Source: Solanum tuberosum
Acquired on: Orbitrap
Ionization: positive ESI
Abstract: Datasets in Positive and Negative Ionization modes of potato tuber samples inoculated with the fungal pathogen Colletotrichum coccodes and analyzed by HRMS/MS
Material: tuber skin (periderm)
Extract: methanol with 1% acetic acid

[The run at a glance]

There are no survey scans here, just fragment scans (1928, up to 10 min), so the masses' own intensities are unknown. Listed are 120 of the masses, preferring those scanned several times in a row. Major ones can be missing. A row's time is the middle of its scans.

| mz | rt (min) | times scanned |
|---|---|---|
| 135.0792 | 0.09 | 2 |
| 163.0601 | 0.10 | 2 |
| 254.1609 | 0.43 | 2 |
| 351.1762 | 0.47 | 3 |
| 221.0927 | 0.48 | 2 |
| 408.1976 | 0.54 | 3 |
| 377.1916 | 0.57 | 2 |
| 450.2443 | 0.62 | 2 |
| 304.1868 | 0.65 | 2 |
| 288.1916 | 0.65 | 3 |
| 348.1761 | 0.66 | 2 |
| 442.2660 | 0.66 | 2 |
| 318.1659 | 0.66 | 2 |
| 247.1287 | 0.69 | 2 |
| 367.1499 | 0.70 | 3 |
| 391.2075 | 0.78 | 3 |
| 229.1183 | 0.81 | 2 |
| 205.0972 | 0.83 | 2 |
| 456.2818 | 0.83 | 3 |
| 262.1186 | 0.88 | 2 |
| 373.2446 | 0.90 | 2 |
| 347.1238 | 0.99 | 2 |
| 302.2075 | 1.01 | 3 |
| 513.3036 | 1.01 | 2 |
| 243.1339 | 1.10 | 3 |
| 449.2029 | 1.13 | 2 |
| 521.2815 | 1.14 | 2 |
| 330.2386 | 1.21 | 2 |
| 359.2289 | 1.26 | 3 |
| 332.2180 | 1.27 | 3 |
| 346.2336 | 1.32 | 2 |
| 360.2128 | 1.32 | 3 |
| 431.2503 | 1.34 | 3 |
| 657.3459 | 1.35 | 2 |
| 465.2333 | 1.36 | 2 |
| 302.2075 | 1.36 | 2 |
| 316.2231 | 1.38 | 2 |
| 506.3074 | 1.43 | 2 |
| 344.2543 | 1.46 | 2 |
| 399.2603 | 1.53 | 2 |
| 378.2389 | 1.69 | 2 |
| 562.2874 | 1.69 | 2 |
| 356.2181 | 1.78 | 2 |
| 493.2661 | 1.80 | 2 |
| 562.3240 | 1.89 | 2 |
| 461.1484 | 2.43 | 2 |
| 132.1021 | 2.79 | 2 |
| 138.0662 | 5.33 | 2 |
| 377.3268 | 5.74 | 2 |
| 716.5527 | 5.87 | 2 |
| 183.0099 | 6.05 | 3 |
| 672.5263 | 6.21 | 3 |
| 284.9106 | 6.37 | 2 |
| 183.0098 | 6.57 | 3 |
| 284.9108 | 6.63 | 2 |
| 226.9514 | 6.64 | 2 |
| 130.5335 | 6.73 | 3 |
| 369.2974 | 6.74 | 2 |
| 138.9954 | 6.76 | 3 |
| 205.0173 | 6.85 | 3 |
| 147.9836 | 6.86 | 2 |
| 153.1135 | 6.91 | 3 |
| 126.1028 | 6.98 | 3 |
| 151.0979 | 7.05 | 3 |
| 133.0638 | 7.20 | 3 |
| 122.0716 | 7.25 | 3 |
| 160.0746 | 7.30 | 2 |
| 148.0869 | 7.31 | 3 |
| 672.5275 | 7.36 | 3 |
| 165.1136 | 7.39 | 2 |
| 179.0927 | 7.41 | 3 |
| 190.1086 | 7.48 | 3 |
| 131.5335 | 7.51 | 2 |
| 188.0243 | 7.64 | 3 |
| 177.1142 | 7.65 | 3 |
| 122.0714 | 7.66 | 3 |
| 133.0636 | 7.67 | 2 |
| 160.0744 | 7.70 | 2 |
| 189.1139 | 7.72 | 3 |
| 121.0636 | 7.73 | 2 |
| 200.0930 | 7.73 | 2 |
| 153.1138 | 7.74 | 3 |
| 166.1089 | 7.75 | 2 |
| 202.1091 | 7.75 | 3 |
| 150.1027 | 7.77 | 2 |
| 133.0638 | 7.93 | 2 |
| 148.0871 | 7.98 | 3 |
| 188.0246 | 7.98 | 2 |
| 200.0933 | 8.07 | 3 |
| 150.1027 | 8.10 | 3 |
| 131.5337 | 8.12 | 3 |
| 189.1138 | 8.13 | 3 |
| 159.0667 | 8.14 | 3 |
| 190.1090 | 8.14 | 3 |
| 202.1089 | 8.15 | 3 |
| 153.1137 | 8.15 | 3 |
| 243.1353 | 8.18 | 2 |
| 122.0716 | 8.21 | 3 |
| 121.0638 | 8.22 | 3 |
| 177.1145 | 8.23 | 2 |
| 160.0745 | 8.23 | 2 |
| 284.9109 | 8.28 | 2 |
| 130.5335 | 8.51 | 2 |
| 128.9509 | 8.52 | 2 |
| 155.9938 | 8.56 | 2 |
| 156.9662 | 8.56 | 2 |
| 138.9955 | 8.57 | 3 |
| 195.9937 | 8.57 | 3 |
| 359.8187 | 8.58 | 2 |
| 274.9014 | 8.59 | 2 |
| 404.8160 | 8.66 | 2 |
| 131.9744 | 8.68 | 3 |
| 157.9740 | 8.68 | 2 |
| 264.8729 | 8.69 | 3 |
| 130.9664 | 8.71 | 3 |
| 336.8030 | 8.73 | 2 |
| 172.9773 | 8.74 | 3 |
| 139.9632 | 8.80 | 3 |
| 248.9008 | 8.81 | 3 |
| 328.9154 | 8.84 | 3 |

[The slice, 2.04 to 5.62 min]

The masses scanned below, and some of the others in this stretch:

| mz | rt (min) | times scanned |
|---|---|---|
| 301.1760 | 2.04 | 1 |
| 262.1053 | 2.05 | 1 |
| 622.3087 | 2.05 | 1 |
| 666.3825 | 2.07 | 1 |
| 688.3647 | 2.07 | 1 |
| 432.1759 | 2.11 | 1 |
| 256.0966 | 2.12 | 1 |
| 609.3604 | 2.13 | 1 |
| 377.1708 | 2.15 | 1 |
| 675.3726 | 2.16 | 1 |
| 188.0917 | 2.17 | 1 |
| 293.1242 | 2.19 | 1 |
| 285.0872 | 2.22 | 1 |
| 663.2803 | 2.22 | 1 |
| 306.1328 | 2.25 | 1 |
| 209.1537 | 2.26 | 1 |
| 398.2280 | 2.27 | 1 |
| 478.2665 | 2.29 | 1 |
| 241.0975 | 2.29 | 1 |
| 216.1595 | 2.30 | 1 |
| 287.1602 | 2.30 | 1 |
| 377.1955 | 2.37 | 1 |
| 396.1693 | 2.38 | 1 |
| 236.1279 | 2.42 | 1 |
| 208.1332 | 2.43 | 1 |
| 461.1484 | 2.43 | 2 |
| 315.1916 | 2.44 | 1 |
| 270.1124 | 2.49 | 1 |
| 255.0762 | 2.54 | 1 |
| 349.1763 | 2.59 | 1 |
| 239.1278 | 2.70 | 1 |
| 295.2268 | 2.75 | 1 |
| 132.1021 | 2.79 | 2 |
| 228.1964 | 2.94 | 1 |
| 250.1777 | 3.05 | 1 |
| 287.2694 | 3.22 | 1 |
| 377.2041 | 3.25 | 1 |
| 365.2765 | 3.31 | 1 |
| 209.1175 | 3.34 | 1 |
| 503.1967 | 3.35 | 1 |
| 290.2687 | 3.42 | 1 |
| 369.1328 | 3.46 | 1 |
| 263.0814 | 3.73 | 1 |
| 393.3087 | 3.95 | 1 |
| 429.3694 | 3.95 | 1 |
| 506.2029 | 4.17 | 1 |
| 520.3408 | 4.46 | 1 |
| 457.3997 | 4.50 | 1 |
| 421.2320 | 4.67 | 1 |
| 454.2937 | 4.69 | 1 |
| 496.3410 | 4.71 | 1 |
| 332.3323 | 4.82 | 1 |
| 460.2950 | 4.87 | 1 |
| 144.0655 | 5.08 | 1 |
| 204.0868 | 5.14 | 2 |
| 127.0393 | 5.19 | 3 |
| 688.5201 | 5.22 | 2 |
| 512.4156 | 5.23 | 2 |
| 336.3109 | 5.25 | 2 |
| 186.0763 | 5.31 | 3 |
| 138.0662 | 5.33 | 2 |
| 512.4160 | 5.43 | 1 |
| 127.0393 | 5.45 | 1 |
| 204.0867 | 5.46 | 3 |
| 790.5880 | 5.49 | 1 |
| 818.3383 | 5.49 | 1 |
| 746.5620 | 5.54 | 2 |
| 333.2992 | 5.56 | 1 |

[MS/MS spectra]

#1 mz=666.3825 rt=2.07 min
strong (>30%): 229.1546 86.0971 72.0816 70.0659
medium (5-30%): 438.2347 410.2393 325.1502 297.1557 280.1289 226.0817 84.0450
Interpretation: Ion C31H52N7O9+, likely [M+H]+ of C31H51N7O9; structure open. Estimated probability 0.98.
Peak assignments:
  m/z 70.0659 C4H8N+
  m/z 72.0816 C4H10N+
  m/z 84.0450 C4H6NO+
  m/z 86.0971 C5H12N+
  m/z 226.0817 C9H12N3O4+
  m/z 229.1546 C11H21N2O3+
  m/z 280.1289 C13H18N3O4+
  m/z 438.2347 C20H32N5O6+

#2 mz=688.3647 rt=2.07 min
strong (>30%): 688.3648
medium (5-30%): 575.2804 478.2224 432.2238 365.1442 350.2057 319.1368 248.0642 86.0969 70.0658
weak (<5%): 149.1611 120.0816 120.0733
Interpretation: Appears at about the same time as scan 1, and together they fit one molecule, C31H51N7O9, as [M+H]+ there and [M+Na]+ here. That would make the ion C31H51N7NaO9+.
Peak assignments:
  m/z 70.0658 C4H8N+
  m/z 86.0969 C5H12N+
  m/z 120.0816 C8H10N+
  m/z 248.0642 C9H11N3NaO4+
  m/z 365.1442 C14H22N4NaO6+
  m/z 575.2804 C25H40N6NaO8+ (loss of C6H11NO)
  m/z 688.3648 precursor

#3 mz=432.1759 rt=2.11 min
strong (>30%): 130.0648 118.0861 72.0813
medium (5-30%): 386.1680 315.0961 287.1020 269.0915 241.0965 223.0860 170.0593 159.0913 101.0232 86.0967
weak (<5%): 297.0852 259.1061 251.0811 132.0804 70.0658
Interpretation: Low-mass fragments fit 130.0648 C9H8N+, 118.0861 C5H12NO2+, 101.0232 C4H5O3+, 86.0967 C5H12N+, 72.0813 C4H10N+. Commonly read as 130.0648 (indole methylene), though other structures fit.

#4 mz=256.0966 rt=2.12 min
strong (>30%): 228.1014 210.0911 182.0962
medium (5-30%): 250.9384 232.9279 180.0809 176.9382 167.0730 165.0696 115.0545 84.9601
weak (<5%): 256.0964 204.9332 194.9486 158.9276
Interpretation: Ion C15H14NO3+, likely [M+H]+ of C15H13NO3; structure open. Estimated probability 0.79.
Candidates for C15H13NO3 [M+H]+, with the chance of each:
  O=Cc1ccc2n1C(Cc1ccccc1)C(=O)OC2 (0.31)
  not listed (0.69)
Peak assignments:
  m/z 115.0545 C9H7+ (loss of C6H7NO3)
  m/z 165.0696 C13H9+ (loss of C2H5NO3)
  m/z 180.0809 C13H10N+ (loss of C2H4O3)
  m/z 182.0962 C13H12N+ (loss of C2H2O3)
  m/z 210.0911 C14H12NO+ (loss of CH2O2)
  m/z 228.1014 C14H14NO2+ (loss of CO)
  m/z 256.0964 precursor

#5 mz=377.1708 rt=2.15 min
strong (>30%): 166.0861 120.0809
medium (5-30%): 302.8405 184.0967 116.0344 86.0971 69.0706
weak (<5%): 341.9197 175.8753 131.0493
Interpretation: Ion C19H25N2O6+, likely [M+H]+ of C19H24N2O6; structure open. Estimated probability 0.99.
Candidates for C19H24N2O6 [M+H]+, with the chance of each:
  CCC(C)C(NC(=O)C=CC(=O)O)C(=O)NC(Cc1ccccc1)C(=O)O (in silico) (0.10)
  not listed (0.90)
Peak assignments:
  m/z 69.0706 C5H9+
  m/z 86.0971 C5H12N+
  m/z 116.0344 C4H6NO3+
  m/z 120.0809 C8H10N+
  m/z 131.0493 C9H7O+
  m/z 166.0861 C9H12NO2+
  m/z 184.0967 C9H14NO3+ (loss of C10H11NO3)

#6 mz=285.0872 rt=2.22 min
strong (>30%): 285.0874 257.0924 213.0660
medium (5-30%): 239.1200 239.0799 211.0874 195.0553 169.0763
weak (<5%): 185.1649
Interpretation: Ion C15H13N2O4+, likely [M+H]+ of C15H12N2O4; structure open. Estimated probability 0.98. Class: Harmala alkaloids.
Candidates for C15H12N2O4 [M+H]+, with the chance of each:
  O=C(O)c1cc2c([nH]c3ccccc32)c(C(=O)CCO)n1 (in silico) (0.12)
  CC(O)C(=O)c1nc(C(=O)O)cc2c1[nH]c1ccccc12 (in silico) (0.03)
  O=C(CC(O)C(=O)O)c1nccc2c1[nH]c1ccccc12 (in silico) (0.03)
  not listed (0.82)
Peak assignments:
  m/z 169.0763 C11H9N2+ (loss of C4H4O4)
  m/z 195.0553 C12H7N2O+ (loss of C3H6O3)
  m/z 211.0874 C13H11N2O+ (loss of C2H2O3)
  m/z 213.0660 C12H9N2O2+ (loss of C3H4O2)
  m/z 257.0924 C14H13N2O3+ (loss of CO)
  m/z 285.0874 precursor

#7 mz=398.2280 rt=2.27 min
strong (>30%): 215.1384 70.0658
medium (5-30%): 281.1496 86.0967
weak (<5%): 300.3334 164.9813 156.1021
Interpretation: Ion C19H32N3O6+, likely [M+H]+ of C19H31N3O6; structure open. Estimated probability 0.98.
Peak assignments:
  m/z 70.0658 C4H8N+
  m/z 86.0967 C5H12N+
  m/z 215.1384 C10H19N2O3+ (loss of C9H13NO3)
  m/z 281.1496 C14H21N2O4+ (loss of C5H11NO2)

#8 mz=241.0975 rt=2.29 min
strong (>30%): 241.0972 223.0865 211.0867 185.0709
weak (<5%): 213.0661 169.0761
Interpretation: Ion C14H13N2O2+, likely [M+H]+ of C14H12N2O2; structure open. Estimated probability 1.00.
Candidates for C14H12N2O2 [M+H]+, with the chance of each:
  3-hydroxy-1-(9H-pyrido[3,4-b]indol-1-yl)propan-1-one, O=C(CCO)c1nccc2c1[nH]c1ccccc12 (in silico) (0.21)
  not listed (0.79)
Peak assignments:
  m/z 185.0709 C11H9N2O+ (loss of C3H4O)
  m/z 211.0867 C13H11N2O+ (loss of CH2O)
  m/z 223.0865 C14H11N2O+ (loss of H2O)
  m/z 241.0972 precursor

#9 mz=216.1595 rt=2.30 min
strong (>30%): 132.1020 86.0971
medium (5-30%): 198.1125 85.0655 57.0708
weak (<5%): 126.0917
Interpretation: Ion C11H22NO3+, likely [M+H]+ of C11H21NO3; structure open. Estimated probability 0.98.
Candidates for C11H21NO3 [M+H]+, with the chance of each:
  4-methyl-2-(3-methylbutanoylamino)pentanoic acid, CC(C)CC(=O)NC(CC(C)C)C(=O)O (in silico) (0.05)
  4-methyl-2-(2-methylbutanoylamino)pentanoic acid, CCC(C)C(=O)NC(CC(C)C)C(=O)O (0.05)
  not listed (0.90)
Peak assignments:
  m/z 57.0708 C4H9+ (loss of C7H13NO3)
  m/z 85.0655 C5H9O+ (loss of C6H13NO2)
  m/z 86.0971 C5H12N+ (loss of C6H10O3)
  m/z 132.1020 C6H14NO2+ (loss of C5H8O)

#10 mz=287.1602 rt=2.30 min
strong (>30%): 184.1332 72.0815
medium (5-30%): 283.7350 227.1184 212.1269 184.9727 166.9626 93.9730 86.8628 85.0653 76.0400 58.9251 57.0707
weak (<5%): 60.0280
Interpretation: Ion C13H23N2O5+, likely [M+H]+ of C13H22N2O5; structure open. Estimated probability 0.97.
Peak assignments:
  m/z 57.0707 C4H9+
  m/z 72.0815 C4H10N+
  m/z 76.0400 C2H6NO2+
  m/z 85.0653 C5H9O+
  m/z 184.1332 C10H18NO2+ (loss of C3H5NO3)

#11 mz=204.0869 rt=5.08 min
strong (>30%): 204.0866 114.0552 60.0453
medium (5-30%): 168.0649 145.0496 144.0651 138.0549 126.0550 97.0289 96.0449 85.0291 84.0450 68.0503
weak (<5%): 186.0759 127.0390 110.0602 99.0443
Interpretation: Composition C8H14NO5+; not identified further. Estimated probability 1.00.
Peak assignments:
  m/z 60.0453 C2H6NO+ (loss of C6H8O4)
  m/z 68.0503 C4H6N+ (loss of C4H8O5)
  m/z 84.0450 C4H6NO+ (loss of C4H8O4)
  m/z 85.0291 C4H5O2+ (loss of C4H9NO3)
  m/z 96.0449 C5H6NO+ (loss of C3H8O4)
  m/z 97.0289 C5H5O2+ (loss of C3H9NO3)
  m/z 99.0443 C5H7O2+ (loss of C3H7NO3)
  m/z 110.0602 C6H8NO+ (loss of C2H6O4)
  m/z 114.0552 C5H8NO2+ (loss of C3H6O3)
  m/z 126.0550 C6H8NO2+ (loss of C2H6O3)
  m/z 138.0549 C7H8NO2+
  m/z 144.0651 C6H10NO3+ (loss of C2H4O2)
  m/z 145.0496 C6H9O4+ (loss of C2H5NO)
  m/z 168.0649 C8H10NO3+ (loss of 2 H2O)
  m/z 204.0866 precursor

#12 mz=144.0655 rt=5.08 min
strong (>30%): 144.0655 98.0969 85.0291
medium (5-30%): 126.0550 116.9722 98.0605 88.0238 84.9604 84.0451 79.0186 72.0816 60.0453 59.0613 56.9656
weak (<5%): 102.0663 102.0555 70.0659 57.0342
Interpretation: Composition C6H10NO3+; not identified further. Another ion of the same compound would help confirm this. Estimated probability 0.98.
Peak assignments:
  m/z 79.0186 C5H3O+
  m/z 85.0291 C4H5O2+ (loss of C2H5NO)
  m/z 144.0655 precursor

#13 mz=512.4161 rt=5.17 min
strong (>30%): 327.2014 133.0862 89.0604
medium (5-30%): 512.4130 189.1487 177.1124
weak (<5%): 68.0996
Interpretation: Ion C26H58NO8+, likely [M+NH4]+ of C26H54O8; structure open. Estimated probability 0.96.
Peak assignments:
  m/z 89.0604 C4H9O2+
  m/z 133.0862 C6H13O3+
  m/z 177.1124 C8H17O4+
  m/z 189.1487 C10H21O3+
  m/z 327.2014 C14H31O8+ (loss of C12H27N)
  m/z 512.4130 precursor

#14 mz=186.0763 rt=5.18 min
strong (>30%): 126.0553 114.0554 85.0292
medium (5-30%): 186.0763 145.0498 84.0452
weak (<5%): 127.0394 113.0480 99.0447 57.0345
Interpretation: Composition C8H12NO4+; not identified further. Estimated probability 0.99.
Peak assignments:
  m/z 84.0452 C4H6NO+ (loss of C4H6O3)
  m/z 85.0292 C4H5O2+ (loss of C4H7NO2)
  m/z 114.0554 C5H8NO2+ (loss of C3H4O2)
  m/z 126.0553 C6H8NO2+ (loss of C2H4O2)
  m/z 127.0394 C6H7O3+ (loss of C2H5NO)
  m/z 145.0498 C6H9O4+ (loss of C2H3N)
  m/z 186.0763 precursor

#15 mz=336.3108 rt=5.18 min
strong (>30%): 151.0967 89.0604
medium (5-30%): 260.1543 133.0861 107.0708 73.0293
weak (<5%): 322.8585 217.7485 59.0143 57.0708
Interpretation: [M+NH4]+ of C18H38O4: Triethylene Glycol Monododecyl Ether, CCCCCCCCCCCCOCCOCCOCCO, or an isomer much like it. Estimated probability 0.92.
Candidates for C18H38O4 [M+NH4]+, with the chance of each:
  Triethylene Glycol Monododecyl Ether, CCCCCCCCCCCCOCCOCCOCCO (0.38)
  2-[2-(2-dodecan-2-yloxyethoxy)ethoxy]ethanol, CCCCCCCCCCC(C)OCCOCCOCCO (0.05)
  2-[2-(2-dodecan-3-yloxyethoxy)ethoxy]ethanol, CCCCCCCCCC(CC)OCCOCCOCCO (0.04)
  not listed (0.53)
Peak assignments:
  m/z 57.0708 C4H9+
  m/z 73.0293 C3H5O2+
  m/z 107.0708 C4H11O3+
  m/z 151.0967 C6H15O4+ (loss of C12H27N)

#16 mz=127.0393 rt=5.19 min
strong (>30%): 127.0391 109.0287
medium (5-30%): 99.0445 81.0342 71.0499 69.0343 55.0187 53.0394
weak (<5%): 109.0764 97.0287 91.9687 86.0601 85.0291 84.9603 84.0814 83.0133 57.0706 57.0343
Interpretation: Composition C6H7O3+; not identified further. Estimated probability 1.00.
Peak assignments:
  m/z 53.0394 C4H5+ (loss of C2H2O3)
  m/z 55.0187 C3H3O+ (loss of C3H4O2)
  m/z 57.0343 C3H5O+ (loss of C3H2O2)
  m/z 69.0343 C4H5O+ (loss of C2H2O2)
  m/z 71.0499 C4H7O+ (loss of C2O2)
  m/z 81.0342 C5H5O+ (loss of CH2O2)
  m/z 97.0287 C5H5O2+ (loss of CH2O)
  m/z 99.0445 C5H7O2+ (loss of CO)
  m/z 109.0287 C6H5O2+ (loss of H2O)
  m/z 127.0391 precursor

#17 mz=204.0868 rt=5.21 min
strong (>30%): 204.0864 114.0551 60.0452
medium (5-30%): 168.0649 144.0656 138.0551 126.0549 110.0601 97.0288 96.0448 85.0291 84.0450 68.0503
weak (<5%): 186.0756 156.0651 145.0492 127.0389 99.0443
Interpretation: Composition C8H14NO5+; not identified further. Estimated probability 1.00.
Peak assignments:
  m/z 60.0452 C2H6NO+ (loss of C6H8O4)
  m/z 68.0503 C4H6N+ (loss of C4H8O5)
  m/z 84.0450 C4H6NO+ (loss of C4H8O4)
  m/z 85.0291 C4H5O2+ (loss of C4H9NO3)
  m/z 96.0448 C5H6NO+ (loss of C3H8O4)
  m/z 97.0288 C5H5O2+ (loss of C3H9NO3)
  m/z 99.0443 C5H7O2+ (loss of C3H7NO3)
  m/z 110.0601 C6H8NO+ (loss of C2H6O4)
  m/z 114.0551 C5H8NO2+ (loss of C3H6O3)
  m/z 126.0549 C6H8NO2+ (loss of C2H6O3)
  m/z 138.0551 C7H8NO2+
  m/z 144.0656 C6H10NO3+ (loss of C2H4O2)
  m/z 145.0492 C6H9O4+ (loss of C2H5NO)
  m/z 156.0651 C7H10NO3+ (loss of CH4O2)
  m/z 168.0649 C8H10NO3+ (loss of 2 H2O)
  m/z 204.0864 precursor

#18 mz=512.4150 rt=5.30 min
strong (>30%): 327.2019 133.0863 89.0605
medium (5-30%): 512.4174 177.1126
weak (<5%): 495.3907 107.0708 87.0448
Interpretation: Ion C26H58NO8+, likely [M+NH4]+ of C26H54O8; structure open. Estimated probability 0.96. Class: Organooxygen compounds.
Peak assignments:
  m/z 87.0448 C4H7O2+
  m/z 89.0605 C4H9O2+
  m/z 133.0863 C6H13O3+
  m/z 177.1126 C8H17O4+
  m/z 327.2019 C14H31O8+ (loss of C12H27N)
  m/z 512.4174 precursor

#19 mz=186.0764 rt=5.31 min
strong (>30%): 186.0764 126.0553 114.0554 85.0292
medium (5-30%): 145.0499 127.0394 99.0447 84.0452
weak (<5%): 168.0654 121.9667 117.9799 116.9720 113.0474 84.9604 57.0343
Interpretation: Composition C8H12NO4+; not identified further. Estimated probability 0.99.
Peak assignments:
  m/z 84.0452 C4H6NO+ (loss of C4H6O3)
  m/z 85.0292 C4H5O2+ (loss of C4H7NO2)
  m/z 99.0447 C5H7O2+ (loss of C3H5NO2)
  m/z 114.0554 C5H8NO2+ (loss of C3H4O2)
  m/z 126.0553 C6H8NO2+ (loss of C2H4O2)
  m/z 127.0394 C6H7O3+ (loss of C2H5NO)
  m/z 145.0499 C6H9O4+ (loss of C2H3N)
  m/z 186.0764 precursor

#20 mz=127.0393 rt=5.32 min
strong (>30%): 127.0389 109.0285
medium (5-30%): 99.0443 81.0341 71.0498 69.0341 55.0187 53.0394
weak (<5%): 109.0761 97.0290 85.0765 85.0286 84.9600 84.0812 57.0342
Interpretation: Composition C6H7O3+; not identified further. Estimated probability 1.00.
Peak assignments:
  m/z 53.0394 C4H5+ (loss of C2H2O3)
  m/z 55.0187 C3H3O+ (loss of C3H4O2)
  m/z 57.0342 C3H5O+ (loss of C3H2O2)
  m/z 69.0341 C4H5O+ (loss of C2H2O2)
  m/z 71.0498 C4H7O+ (loss of C2O2)
  m/z 81.0341 C5H5O+ (loss of CH2O2)
  m/z 97.0290 C5H5O2+ (loss of CH2O)
  m/z 99.0443 C5H7O2+ (loss of CO)
  m/z 109.0285 C6H5O2+ (loss of H2O)
  m/z 127.0389 precursor

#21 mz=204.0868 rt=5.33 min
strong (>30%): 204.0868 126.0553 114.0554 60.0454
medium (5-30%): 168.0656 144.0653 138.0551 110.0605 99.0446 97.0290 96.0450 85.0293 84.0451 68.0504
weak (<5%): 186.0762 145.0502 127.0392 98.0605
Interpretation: Composition C8H14NO5+; not identified further. Estimated probability 1.00. Class: Organooxygen compounds.
Peak assignments:
  m/z 60.0454 C2H6NO+ (loss of C6H8O4)
  m/z 68.0504 C4H6N+ (loss of C4H8O5)
  m/z 84.0451 C4H6NO+ (loss of C4H8O4)
  m/z 85.0293 C4H5O2+ (loss of C4H9NO3)
  m/z 96.0450 C5H6NO+ (loss of C3H8O4)
  m/z 97.0290 C5H5O2+ (loss of C3H9NO3)
  m/z 99.0446 C5H7O2+ (loss of C3H7NO3)
  m/z 110.0605 C6H8NO+ (loss of C2H6O4)
  m/z 114.0554 C5H8NO2+ (loss of C3H6O3)
  m/z 126.0553 C6H8NO2+ (loss of C2H6O3)
  m/z 138.0551 C7H8NO2+
  m/z 144.0653 C6H10NO3+ (loss of C2H4O2)
  m/z 145.0502 C6H9O4+ (loss of C2H5NO)
  m/z 168.0656 C8H10NO3+ (loss of 2 H2O)
  m/z 186.0762 C8H12NO4+ (loss of H2O)
  m/z 204.0868 precursor

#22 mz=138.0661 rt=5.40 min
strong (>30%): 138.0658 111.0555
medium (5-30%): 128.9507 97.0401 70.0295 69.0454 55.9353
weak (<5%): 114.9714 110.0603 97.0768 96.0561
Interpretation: Composition C6H8N3O+; not identified further. Estimated probability 1.00.
Peak assignments:
  m/z 69.0454 C3H5N2+ (loss of C3H3NO)
  m/z 70.0295 C3H4NO+ (loss of C3H4N2)
  m/z 97.0401 C4H5N2O+ (loss of C2H3N)
  m/z 111.0555 C5H7N2O+ (loss of HCN)
  m/z 138.0658 precursor

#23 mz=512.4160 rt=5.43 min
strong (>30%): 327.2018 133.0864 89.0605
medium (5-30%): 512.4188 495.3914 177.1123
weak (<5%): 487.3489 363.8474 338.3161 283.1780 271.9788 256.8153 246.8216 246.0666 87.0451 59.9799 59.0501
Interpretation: Ion C26H58NO8+, likely [M+NH4]+ of C26H54O8; structure open. Estimated probability 0.95.
Peak assignments:
  m/z 87.0451 C4H7O2+
  m/z 89.0605 C4H9O2+
  m/z 133.0864 C6H13O3+
  m/z 177.1123 C8H17O4+
  m/z 327.2018 C14H31O8+ (loss of C12H27N)
  m/z 495.3914 C26H55O8+ (loss of NH3)
  m/z 512.4188 precursor

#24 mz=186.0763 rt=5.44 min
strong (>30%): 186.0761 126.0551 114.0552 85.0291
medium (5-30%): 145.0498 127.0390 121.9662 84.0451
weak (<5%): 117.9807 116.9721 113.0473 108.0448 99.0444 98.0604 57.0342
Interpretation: Composition C8H12NO4+; not identified further. Estimated probability 0.99.
Peak assignments:
  m/z 84.0451 C4H6NO+ (loss of C4H6O3)
  m/z 85.0291 C4H5O2+ (loss of C4H7NO2)
  m/z 99.0444 C5H7O2+ (loss of C3H5NO2)
  m/z 114.0552 C5H8NO2+ (loss of C3H4O2)
  m/z 126.0551 C6H8NO2+ (loss of C2H4O2)
  m/z 127.0390 C6H7O3+ (loss of C2H5NO)
  m/z 145.0498 C6H9O4+ (loss of C2H3N)
  m/z 186.0761 precursor

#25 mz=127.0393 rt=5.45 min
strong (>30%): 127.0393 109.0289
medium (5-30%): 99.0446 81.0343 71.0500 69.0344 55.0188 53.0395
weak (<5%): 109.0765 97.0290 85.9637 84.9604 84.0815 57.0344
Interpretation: Composition C6H7O3+; not identified further. Estimated probability 1.00.
Peak assignments:
  m/z 53.0395 C4H5+ (loss of C2H2O3)
  m/z 55.0188 C3H3O+ (loss of C3H4O2)
  m/z 69.0344 C4H5O+ (loss of C2H2O2)
  m/z 71.0500 C4H7O+ (loss of C2O2)
  m/z 81.0343 C5H5O+ (loss of CH2O2)
  m/z 97.0290 C5H5O2+ (loss of CH2O)
  m/z 99.0446 C5H7O2+ (loss of CO)
  m/z 109.0289 C6H5O2+ (loss of H2O)
  m/z 127.0393 precursor

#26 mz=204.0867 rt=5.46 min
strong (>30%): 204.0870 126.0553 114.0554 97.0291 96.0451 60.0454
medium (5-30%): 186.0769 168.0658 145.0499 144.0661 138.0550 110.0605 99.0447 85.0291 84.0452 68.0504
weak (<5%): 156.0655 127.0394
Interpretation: Composition C8H14NO5+; not identified further. Estimated probability 1.00. Class: Organooxygen compounds.
Peak assignments:
  m/z 60.0454 C2H6NO+ (loss of C6H8O4)
  m/z 68.0504 C4H6N+ (loss of C4H8O5)
  m/z 84.0452 C4H6NO+ (loss of C4H8O4)
  m/z 85.0291 C4H5O2+ (loss of C4H9NO3)
  m/z 96.0451 C5H6NO+ (loss of C3H8O4)
  m/z 97.0291 C5H5O2+ (loss of C3H9NO3)
  m/z 99.0447 C5H7O2+ (loss of C3H7NO3)
  m/z 110.0605 C6H8NO+ (loss of C2H6O4)
  m/z 114.0554 C5H8NO2+ (loss of C3H6O3)
  m/z 126.0553 C6H8NO2+ (loss of C2H6O3)
  m/z 138.0550 C7H8NO2+
  m/z 144.0661 C6H10NO3+ (loss of C2H4O2)
  m/z 145.0499 C6H9O4+ (loss of C2H5NO)
  m/z 168.0658 C8H10NO3+ (loss of 2 H2O)
  m/z 186.0769 C8H12NO4+ (loss of H2O)
  m/z 204.0870 precursor

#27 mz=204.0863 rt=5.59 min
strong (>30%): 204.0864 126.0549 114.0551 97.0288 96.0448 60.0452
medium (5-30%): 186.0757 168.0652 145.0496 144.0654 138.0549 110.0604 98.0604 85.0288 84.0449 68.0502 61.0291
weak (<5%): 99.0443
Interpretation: Composition C8H14NO5+; not identified further. Estimated probability 1.00. Class: Organooxygen compounds.
Peak assignments:
  m/z 60.0452 C2H6NO+ (loss of C6H8O4)
  m/z 61.0291 C2H5O2+ (loss of C6H9NO3)
  m/z 68.0502 C4H6N+ (loss of C4H8O5)
  m/z 84.0449 C4H6NO+ (loss of C4H8O4)
  m/z 85.0288 C4H5O2+ (loss of C4H9NO3)
  m/z 96.0448 C5H6NO+ (loss of C3H8O4)
  m/z 97.0288 C5H5O2+ (loss of C3H9NO3)
  m/z 98.0604 C5H8NO+ (loss of C3H6O4)
  m/z 99.0443 C5H7O2+ (loss of C3H7NO3)
  m/z 110.0604 C6H8NO+ (loss of C2H6O4)
  m/z 114.0551 C5H8NO2+ (loss of C3H6O3)
  m/z 126.0549 C6H8NO2+ (loss of C2H6O3)
  m/z 138.0549 C7H8NO2+
  m/z 144.0654 C6H10NO3+ (loss of C2H4O2)
  m/z 145.0496 C6H9O4+ (loss of C2H5NO)
  m/z 168.0652 C8H10NO3+ (loss of 2 H2O)
  m/z 186.0757 C8H12NO4+ (loss of H2O)
  m/z 204.0864 precursor

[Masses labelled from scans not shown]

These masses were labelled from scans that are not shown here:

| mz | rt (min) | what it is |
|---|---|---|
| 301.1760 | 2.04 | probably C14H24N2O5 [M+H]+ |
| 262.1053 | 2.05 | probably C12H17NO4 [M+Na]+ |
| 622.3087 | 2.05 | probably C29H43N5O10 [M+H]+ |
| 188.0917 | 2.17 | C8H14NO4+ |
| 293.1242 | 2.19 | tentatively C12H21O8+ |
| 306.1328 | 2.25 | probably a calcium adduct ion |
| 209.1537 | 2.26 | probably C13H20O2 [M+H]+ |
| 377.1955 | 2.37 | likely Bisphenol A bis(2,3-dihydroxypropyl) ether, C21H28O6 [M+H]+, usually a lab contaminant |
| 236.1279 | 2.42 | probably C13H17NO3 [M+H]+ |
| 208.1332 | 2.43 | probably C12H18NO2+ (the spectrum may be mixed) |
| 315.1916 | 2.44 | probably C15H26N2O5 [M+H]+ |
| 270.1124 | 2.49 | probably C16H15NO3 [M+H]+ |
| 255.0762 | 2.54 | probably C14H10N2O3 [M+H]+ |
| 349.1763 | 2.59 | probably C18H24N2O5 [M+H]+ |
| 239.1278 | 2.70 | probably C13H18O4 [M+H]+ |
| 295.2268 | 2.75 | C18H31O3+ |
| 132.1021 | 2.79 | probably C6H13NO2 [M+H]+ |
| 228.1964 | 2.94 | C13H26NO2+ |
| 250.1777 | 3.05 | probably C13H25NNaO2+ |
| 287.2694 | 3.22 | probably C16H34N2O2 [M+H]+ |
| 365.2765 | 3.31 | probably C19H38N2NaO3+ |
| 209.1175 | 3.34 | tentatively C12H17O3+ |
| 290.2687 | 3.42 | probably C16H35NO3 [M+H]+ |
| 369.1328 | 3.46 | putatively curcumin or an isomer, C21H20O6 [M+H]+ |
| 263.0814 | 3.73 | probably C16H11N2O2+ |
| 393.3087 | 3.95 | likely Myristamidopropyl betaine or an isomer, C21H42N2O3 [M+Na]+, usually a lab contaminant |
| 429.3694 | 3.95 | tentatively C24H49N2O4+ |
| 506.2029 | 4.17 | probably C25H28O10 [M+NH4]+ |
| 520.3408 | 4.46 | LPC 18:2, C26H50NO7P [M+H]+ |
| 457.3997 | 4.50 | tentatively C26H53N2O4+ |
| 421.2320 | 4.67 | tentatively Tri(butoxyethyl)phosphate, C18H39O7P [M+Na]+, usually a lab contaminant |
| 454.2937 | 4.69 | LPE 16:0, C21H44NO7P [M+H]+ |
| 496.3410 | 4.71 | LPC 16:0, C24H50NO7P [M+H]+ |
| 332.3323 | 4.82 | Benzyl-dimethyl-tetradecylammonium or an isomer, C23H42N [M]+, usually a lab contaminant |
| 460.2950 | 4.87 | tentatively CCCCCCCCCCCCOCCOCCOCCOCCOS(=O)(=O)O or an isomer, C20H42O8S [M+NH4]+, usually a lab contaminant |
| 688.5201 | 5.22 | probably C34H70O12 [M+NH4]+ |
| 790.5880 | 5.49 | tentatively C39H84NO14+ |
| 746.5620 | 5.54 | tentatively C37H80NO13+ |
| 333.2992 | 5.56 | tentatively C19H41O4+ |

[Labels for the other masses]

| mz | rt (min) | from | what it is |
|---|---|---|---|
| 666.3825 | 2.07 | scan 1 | probably C31H51N7O9 [M+H]+ |
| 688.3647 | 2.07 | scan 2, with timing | probably [M+Na]+ of the molecule that gives 666.3825 (C31H51N7O9) |
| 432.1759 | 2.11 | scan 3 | unlabelled |
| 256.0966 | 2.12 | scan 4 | probably C15H13NO3 [M+H]+ |
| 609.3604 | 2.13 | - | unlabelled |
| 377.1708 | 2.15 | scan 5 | probably C19H24N2O6 [M+H]+ |
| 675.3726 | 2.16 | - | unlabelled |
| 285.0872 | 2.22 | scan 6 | probably C15H12N2O4 [M+H]+ |
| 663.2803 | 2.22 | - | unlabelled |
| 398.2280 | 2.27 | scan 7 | probably C19H31N3O6 [M+H]+ |
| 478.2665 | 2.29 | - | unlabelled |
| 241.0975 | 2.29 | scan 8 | probably C14H12N2O2 [M+H]+ |
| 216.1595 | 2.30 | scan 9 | probably C11H21NO3 [M+H]+ |
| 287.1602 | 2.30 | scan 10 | probably C13H22N2O5 [M+H]+ |
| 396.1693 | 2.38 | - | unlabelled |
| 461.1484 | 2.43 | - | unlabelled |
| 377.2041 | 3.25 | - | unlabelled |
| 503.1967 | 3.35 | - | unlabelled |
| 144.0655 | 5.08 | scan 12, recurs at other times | probably C6H10NO3+ (perhaps background, or a peak's tail) |
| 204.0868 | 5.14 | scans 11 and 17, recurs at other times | C8H14NO5+ (perhaps background, or a peak's tail) |
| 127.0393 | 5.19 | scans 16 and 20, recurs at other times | C6H7O3+ (perhaps background, or a peak's tail) |
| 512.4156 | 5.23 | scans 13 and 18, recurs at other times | probably C26H54O8 [M+NH4]+ (perhaps background, or a peak's tail) |
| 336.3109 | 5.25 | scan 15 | Triethylene Glycol Monododecyl Ether or an isomer, C18H38O4 [M+NH4]+, usually a lab contaminant |
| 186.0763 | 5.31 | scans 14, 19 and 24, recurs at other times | C8H12NO4+ (perhaps background, or a peak's tail) |
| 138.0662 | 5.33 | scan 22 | C6H8N3O+ |
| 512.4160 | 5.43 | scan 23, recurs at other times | probably C26H54O8 [M+NH4]+ (perhaps background, or a peak's tail) |
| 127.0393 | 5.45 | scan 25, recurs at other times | C6H7O3+ (perhaps background, or a peak's tail) |
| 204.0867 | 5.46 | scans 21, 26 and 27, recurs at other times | C8H14NO5+ (perhaps background, or a peak's tail) |
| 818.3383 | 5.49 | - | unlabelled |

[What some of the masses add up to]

- At 2.07 min, 2 masses probably come from one molecule, C31H51N7O9: 666.3825 [M+H]+ and 688.3647 [M+Na]+.